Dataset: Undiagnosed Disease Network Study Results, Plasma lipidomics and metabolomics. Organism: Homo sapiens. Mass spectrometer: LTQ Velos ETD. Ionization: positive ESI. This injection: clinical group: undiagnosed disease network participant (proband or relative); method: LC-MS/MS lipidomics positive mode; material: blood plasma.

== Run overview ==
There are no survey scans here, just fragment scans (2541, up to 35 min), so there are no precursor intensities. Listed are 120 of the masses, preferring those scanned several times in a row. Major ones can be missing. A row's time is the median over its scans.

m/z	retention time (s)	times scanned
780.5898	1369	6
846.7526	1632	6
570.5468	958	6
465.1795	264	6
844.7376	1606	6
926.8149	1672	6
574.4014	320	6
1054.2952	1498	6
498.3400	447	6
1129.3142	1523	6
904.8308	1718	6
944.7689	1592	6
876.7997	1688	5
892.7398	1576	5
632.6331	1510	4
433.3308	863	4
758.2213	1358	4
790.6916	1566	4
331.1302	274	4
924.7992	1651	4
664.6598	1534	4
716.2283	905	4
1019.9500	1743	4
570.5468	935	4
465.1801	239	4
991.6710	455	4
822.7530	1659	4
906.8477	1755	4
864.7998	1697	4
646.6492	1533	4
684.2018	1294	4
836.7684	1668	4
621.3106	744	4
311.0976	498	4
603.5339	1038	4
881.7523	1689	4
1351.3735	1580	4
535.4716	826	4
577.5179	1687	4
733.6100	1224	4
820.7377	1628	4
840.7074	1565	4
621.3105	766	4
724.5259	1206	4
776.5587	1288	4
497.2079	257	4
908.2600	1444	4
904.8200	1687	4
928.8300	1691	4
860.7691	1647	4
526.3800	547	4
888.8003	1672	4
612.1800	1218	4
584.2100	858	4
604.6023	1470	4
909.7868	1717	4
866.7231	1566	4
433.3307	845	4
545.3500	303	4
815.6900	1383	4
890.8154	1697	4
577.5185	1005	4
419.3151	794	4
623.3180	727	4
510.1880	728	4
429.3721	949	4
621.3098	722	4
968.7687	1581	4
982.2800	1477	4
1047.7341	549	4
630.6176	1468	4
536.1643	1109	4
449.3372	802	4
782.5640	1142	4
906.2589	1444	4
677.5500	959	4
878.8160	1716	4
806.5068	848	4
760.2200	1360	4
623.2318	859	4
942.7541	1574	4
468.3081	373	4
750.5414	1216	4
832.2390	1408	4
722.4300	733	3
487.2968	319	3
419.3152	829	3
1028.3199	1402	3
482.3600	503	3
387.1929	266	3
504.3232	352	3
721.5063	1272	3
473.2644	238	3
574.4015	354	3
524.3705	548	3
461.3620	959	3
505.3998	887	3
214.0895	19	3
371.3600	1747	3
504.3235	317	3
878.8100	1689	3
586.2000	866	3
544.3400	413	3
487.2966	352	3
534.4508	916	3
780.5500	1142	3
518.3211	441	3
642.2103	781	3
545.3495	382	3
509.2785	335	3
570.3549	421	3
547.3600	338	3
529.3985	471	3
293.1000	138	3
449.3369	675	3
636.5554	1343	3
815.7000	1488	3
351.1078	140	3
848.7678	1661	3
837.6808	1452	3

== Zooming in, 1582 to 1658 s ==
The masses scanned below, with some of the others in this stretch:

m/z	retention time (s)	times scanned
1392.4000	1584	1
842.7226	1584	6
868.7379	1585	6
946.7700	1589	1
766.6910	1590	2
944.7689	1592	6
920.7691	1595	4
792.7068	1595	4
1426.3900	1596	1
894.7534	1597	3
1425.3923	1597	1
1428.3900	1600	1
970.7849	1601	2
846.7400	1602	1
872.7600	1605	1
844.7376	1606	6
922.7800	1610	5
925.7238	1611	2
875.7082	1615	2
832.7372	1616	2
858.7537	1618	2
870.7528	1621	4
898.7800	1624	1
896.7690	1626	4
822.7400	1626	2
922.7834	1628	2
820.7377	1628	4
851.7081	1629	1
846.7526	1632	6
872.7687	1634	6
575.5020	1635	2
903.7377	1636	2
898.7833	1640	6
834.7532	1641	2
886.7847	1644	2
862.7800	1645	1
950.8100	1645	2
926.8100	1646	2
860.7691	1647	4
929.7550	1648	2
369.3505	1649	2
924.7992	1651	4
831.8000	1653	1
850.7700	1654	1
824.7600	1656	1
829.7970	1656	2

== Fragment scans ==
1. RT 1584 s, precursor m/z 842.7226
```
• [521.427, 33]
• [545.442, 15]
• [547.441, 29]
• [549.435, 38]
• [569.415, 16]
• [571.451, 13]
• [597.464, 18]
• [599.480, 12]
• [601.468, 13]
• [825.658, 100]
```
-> Ion formula probably C53H96NO6+. Some main peaks are unassigned, so the spectrum may be mixed.

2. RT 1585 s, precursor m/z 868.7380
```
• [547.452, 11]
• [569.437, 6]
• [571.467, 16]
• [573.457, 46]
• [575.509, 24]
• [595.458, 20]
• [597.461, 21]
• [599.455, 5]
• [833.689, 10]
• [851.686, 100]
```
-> The ion is C55H98NO6+. A better scan would help confirm this. Some main peaks are unassigned, so the spectrum may be mixed.

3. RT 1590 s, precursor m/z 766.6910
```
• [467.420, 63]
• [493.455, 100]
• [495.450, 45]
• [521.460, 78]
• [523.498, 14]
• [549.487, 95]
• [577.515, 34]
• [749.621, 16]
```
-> The ion is C47H92NO6+.

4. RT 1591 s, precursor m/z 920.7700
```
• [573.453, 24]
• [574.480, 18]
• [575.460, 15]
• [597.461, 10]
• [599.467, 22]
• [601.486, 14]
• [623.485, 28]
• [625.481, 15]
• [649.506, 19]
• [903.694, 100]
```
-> Ion formula probably C59H102NO6+.

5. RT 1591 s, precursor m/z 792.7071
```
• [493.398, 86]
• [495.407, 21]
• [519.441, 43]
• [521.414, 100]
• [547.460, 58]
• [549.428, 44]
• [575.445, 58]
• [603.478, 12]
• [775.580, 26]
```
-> Ion formula probably C49H94NO6+. Some main peaks are unassigned, so the spectrum may be mixed.

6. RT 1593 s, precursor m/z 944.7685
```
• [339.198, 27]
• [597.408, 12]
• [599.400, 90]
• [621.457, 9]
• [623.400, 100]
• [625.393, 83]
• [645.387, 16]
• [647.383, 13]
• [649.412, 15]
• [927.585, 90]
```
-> Ion formula probably C61H102NO6+. Some main peaks are unassigned, so the spectrum may be mixed.

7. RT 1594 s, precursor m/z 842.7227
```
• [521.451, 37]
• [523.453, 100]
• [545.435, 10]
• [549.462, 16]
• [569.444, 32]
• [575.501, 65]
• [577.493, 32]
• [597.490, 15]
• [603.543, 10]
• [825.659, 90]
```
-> Ion formula probably C53H96NO6+.

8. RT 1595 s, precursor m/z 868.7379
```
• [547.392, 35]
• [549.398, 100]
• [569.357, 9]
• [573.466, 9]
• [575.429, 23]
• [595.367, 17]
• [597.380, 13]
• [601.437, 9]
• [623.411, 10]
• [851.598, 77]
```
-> Ion formula probably C55H98NO6+.

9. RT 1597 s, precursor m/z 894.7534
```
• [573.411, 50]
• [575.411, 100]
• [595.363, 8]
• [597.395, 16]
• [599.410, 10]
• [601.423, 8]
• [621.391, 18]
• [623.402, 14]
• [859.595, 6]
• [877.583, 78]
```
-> Ion formula probably C57H100NO6+. Some main peaks are unassigned, so the spectrum may be mixed.

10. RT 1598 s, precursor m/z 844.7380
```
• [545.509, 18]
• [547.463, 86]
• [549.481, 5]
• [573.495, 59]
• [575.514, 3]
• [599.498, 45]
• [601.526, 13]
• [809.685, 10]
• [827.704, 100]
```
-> The ion is C53H98NO6+.

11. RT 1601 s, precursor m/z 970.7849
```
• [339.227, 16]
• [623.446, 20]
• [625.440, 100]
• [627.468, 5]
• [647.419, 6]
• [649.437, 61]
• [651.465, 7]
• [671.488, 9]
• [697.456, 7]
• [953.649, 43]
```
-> The ion is C63H104NO6+. A better scan would help confirm this.

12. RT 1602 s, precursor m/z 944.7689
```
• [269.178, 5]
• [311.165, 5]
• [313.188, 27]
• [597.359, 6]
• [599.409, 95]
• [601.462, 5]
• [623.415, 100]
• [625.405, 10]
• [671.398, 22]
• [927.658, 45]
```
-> Ion formula probably C61H102NO6+. Some main peaks are unassigned, so the spectrum may be mixed.

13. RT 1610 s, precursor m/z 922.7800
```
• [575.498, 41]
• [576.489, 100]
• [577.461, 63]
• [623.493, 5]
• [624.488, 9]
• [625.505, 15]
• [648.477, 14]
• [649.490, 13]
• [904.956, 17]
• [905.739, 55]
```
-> Ion formula probably C59H104NO6+.
Assigned peaks: 576.489: C40H64O2+• | 577.461: C39H61O3+ | 625.505: C40H67NO4+•

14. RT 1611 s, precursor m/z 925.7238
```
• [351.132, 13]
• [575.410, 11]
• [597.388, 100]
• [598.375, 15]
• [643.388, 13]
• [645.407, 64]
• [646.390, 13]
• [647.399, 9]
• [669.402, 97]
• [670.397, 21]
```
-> The ion is C59H98NaO6+. A better scan would help confirm this.

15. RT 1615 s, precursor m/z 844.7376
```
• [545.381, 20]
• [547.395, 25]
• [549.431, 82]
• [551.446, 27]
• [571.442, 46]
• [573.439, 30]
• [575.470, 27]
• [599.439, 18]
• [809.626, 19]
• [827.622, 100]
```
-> Ion formula probably C53H98NO6+. Some main peaks are unassigned, so the spectrum may be mixed.

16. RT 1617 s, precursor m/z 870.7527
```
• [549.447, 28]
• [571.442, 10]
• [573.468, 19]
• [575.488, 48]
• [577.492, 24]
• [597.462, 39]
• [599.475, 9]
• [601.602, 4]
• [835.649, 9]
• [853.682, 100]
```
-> Ion formula probably C55H100NO6+. Some main peaks are unassigned, so the spectrum may be mixed.

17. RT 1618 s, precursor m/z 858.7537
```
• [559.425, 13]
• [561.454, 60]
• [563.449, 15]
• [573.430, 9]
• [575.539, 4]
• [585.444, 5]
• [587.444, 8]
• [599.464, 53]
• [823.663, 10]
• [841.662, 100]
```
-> The ion is C54H100NO6+. A better scan would help confirm this. Some main peaks are unassigned, so the spectrum may be mixed.

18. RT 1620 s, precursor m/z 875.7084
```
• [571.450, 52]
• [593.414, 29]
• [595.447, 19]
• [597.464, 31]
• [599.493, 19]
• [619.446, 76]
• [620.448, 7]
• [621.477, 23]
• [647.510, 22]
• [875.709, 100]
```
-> Ion formula probably C55H96NaO6+. A better scan would help confirm this. Some main peaks are unassigned, so the spectrum may be mixed.

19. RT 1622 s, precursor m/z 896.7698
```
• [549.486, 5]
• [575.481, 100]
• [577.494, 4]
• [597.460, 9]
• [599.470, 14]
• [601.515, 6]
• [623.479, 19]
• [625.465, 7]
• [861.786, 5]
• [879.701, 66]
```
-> Ion formula probably C57H102NO6+. Some main peaks are unassigned, so the spectrum may be mixed.

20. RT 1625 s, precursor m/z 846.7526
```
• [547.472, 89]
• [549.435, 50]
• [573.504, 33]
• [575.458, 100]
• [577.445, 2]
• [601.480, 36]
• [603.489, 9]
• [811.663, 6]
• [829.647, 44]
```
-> Ion formula probably C53H100NO6+. A better scan would help confirm this.

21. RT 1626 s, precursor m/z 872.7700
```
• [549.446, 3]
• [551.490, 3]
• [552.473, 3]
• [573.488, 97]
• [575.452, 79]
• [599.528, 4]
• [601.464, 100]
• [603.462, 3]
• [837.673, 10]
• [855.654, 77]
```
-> Ion formula probably C55H102NO6+. Some main peaks are unassigned, so the spectrum may be mixed.

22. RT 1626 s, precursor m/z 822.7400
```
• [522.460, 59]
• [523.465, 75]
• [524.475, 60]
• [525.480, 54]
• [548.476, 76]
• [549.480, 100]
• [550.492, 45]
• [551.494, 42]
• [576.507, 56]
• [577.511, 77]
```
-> Not annotated.

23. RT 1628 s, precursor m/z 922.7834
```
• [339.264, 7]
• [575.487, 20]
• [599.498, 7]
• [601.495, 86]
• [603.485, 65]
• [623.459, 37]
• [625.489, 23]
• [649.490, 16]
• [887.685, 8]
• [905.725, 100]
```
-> Ion formula probably C59H104NO6+. Some main peaks are unassigned, so the spectrum may be mixed.

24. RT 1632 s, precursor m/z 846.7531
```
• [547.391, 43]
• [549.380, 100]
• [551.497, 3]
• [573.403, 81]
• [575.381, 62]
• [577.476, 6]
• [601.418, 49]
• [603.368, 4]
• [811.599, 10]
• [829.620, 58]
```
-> The ion is C53H100NO6+. A better scan would help confirm this. Some main peaks are unassigned, so the spectrum may be mixed.

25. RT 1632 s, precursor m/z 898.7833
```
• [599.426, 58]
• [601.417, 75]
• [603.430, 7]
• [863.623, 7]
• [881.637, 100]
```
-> Ion formula probably C57H104NO6+. A better scan would help confirm this. Some main peaks are unassigned, so the spectrum may be mixed.

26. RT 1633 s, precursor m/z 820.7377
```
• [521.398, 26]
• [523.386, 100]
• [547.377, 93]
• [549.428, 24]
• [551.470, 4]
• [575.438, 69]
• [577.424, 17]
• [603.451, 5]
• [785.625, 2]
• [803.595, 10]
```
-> Ion formula probably C51H98NO6+. Some main peaks are unassigned, so the spectrum may be mixed.

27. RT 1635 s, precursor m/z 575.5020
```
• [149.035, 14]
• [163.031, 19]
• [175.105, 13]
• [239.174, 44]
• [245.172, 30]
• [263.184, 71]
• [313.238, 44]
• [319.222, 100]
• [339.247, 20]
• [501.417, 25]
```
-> The ion is C37H67O4+. A better scan would help confirm this. Some main peaks are unassigned, so the spectrum may be mixed.

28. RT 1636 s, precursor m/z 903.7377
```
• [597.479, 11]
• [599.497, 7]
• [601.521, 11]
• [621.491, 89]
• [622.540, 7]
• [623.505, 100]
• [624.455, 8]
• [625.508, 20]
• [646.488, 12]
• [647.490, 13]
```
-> The ion is C57H100NaO6+. A better scan would help confirm this.

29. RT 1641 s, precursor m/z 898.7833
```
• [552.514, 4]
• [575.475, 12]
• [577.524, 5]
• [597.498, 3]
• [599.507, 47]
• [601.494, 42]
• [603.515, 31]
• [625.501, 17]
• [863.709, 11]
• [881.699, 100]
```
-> Ion formula probably C57H104NO6+. Some main peaks are unassigned, so the spectrum may be mixed.

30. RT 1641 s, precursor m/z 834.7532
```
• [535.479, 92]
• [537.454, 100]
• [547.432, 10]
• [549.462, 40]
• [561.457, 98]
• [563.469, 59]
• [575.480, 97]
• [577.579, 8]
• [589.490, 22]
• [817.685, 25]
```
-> C52H100NO6+; most likely C52H96O6 as [M+NH4]+. No structure assigned. Some main peaks are unassigned, so the spectrum may be mixed.

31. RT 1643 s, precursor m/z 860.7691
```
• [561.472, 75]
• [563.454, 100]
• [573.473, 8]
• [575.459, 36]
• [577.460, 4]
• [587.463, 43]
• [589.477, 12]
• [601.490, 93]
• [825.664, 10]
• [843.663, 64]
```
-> Ion formula probably C54H102NO6+.

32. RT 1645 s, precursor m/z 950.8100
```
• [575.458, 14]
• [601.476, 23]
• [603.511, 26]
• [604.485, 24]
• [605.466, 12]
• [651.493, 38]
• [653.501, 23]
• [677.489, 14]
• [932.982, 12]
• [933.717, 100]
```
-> Ion formula probably C61H106NO6+. The selected precursor is its M+2 isotope peak.

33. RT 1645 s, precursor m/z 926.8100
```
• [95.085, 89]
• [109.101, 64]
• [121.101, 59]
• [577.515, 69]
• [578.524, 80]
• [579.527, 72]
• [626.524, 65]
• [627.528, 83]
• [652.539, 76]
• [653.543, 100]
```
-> Ion formula probably C59H106NO6+. Class: Glycerolipids. The selected precursor is its M+2 isotope peak.

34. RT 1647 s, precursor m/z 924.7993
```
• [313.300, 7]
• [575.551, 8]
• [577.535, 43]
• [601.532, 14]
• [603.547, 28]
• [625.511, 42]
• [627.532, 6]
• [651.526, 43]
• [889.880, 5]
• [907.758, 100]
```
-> The ion is C59H106NO6+. A better scan would help confirm this.

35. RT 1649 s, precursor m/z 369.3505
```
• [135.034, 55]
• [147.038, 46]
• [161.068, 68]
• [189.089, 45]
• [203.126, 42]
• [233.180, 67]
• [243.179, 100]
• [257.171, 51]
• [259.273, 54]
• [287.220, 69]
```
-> The ion is C27H45+. A better scan would help confirm this. Some main peaks are unassigned, so the spectrum may be mixed.

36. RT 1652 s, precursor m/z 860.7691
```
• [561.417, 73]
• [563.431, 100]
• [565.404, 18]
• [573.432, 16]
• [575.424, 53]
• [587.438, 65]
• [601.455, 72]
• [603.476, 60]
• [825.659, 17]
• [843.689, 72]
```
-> Ion formula probably C54H102NO6+.

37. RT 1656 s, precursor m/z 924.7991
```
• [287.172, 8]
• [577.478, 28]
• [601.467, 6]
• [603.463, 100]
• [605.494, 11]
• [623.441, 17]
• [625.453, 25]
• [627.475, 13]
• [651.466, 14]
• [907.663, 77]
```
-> Ion formula probably C59H106NO6+. A better scan would help confirm this. Some main peaks are unassigned, so the spectrum may be mixed.

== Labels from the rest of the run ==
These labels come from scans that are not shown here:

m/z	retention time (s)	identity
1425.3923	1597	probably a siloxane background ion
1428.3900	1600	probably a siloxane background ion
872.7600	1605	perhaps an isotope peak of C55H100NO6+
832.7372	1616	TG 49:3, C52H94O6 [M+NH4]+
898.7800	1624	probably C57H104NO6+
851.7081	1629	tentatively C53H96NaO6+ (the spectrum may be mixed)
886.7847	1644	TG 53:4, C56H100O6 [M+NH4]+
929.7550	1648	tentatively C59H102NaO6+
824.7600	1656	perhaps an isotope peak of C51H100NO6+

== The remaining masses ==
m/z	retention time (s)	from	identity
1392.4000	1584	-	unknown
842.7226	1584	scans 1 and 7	tentatively C53H96NO6+ (the spectrum may be mixed)
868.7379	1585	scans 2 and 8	probably C55H98NO6+ (the spectrum may be mixed)
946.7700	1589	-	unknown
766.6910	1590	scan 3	probably C47H92NO6+
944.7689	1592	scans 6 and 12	tentatively C61H102NO6+ (the spectrum may be mixed)
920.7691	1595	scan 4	tentatively C59H102NO6+
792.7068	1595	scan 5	tentatively C49H94NO6+ (the spectrum may be mixed)
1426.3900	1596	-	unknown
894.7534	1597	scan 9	tentatively C57H100NO6+ (the spectrum may be mixed)
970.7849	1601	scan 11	probably C63H104NO6+
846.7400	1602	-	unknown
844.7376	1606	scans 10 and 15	probably C53H98NO6+
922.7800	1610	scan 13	tentatively C59H104NO6+
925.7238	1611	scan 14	probably C59H98NaO6+
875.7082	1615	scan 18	tentatively C55H96NaO6+ (the spectrum may be mixed)
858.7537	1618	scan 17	probably C54H100NO6+ (the spectrum may be mixed)
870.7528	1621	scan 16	tentatively C55H100NO6+ (the spectrum may be mixed)
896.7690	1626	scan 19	tentatively C57H102NO6+ (the spectrum may be mixed)
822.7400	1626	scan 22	unknown
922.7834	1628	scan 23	tentatively C59H104NO6+ (the spectrum may be mixed)
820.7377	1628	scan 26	tentatively C51H98NO6+ (the spectrum may be mixed)
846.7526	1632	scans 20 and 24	tentatively C53H100NO6+
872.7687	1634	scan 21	tentatively C55H102NO6+ (the spectrum may be mixed)
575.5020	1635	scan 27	probably C37H67O4+ (the spectrum may be mixed)
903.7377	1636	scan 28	probably C57H100NaO6+
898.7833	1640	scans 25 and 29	tentatively C57H104NO6+ (the spectrum may be mixed)
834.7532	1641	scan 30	probably C52H96O6 [M+NH4]+ (the spectrum may be mixed)
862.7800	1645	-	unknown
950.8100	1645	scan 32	perhaps an isotope peak of C61H106NO6+
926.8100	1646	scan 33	perhaps an isotope peak of C59H106NO6+
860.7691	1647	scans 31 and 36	tentatively C54H102NO6+
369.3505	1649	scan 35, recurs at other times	probably C27H45+ (the spectrum may be mixed) (perhaps background, or a peak's tail)
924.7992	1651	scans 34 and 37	probably C59H106NO6+
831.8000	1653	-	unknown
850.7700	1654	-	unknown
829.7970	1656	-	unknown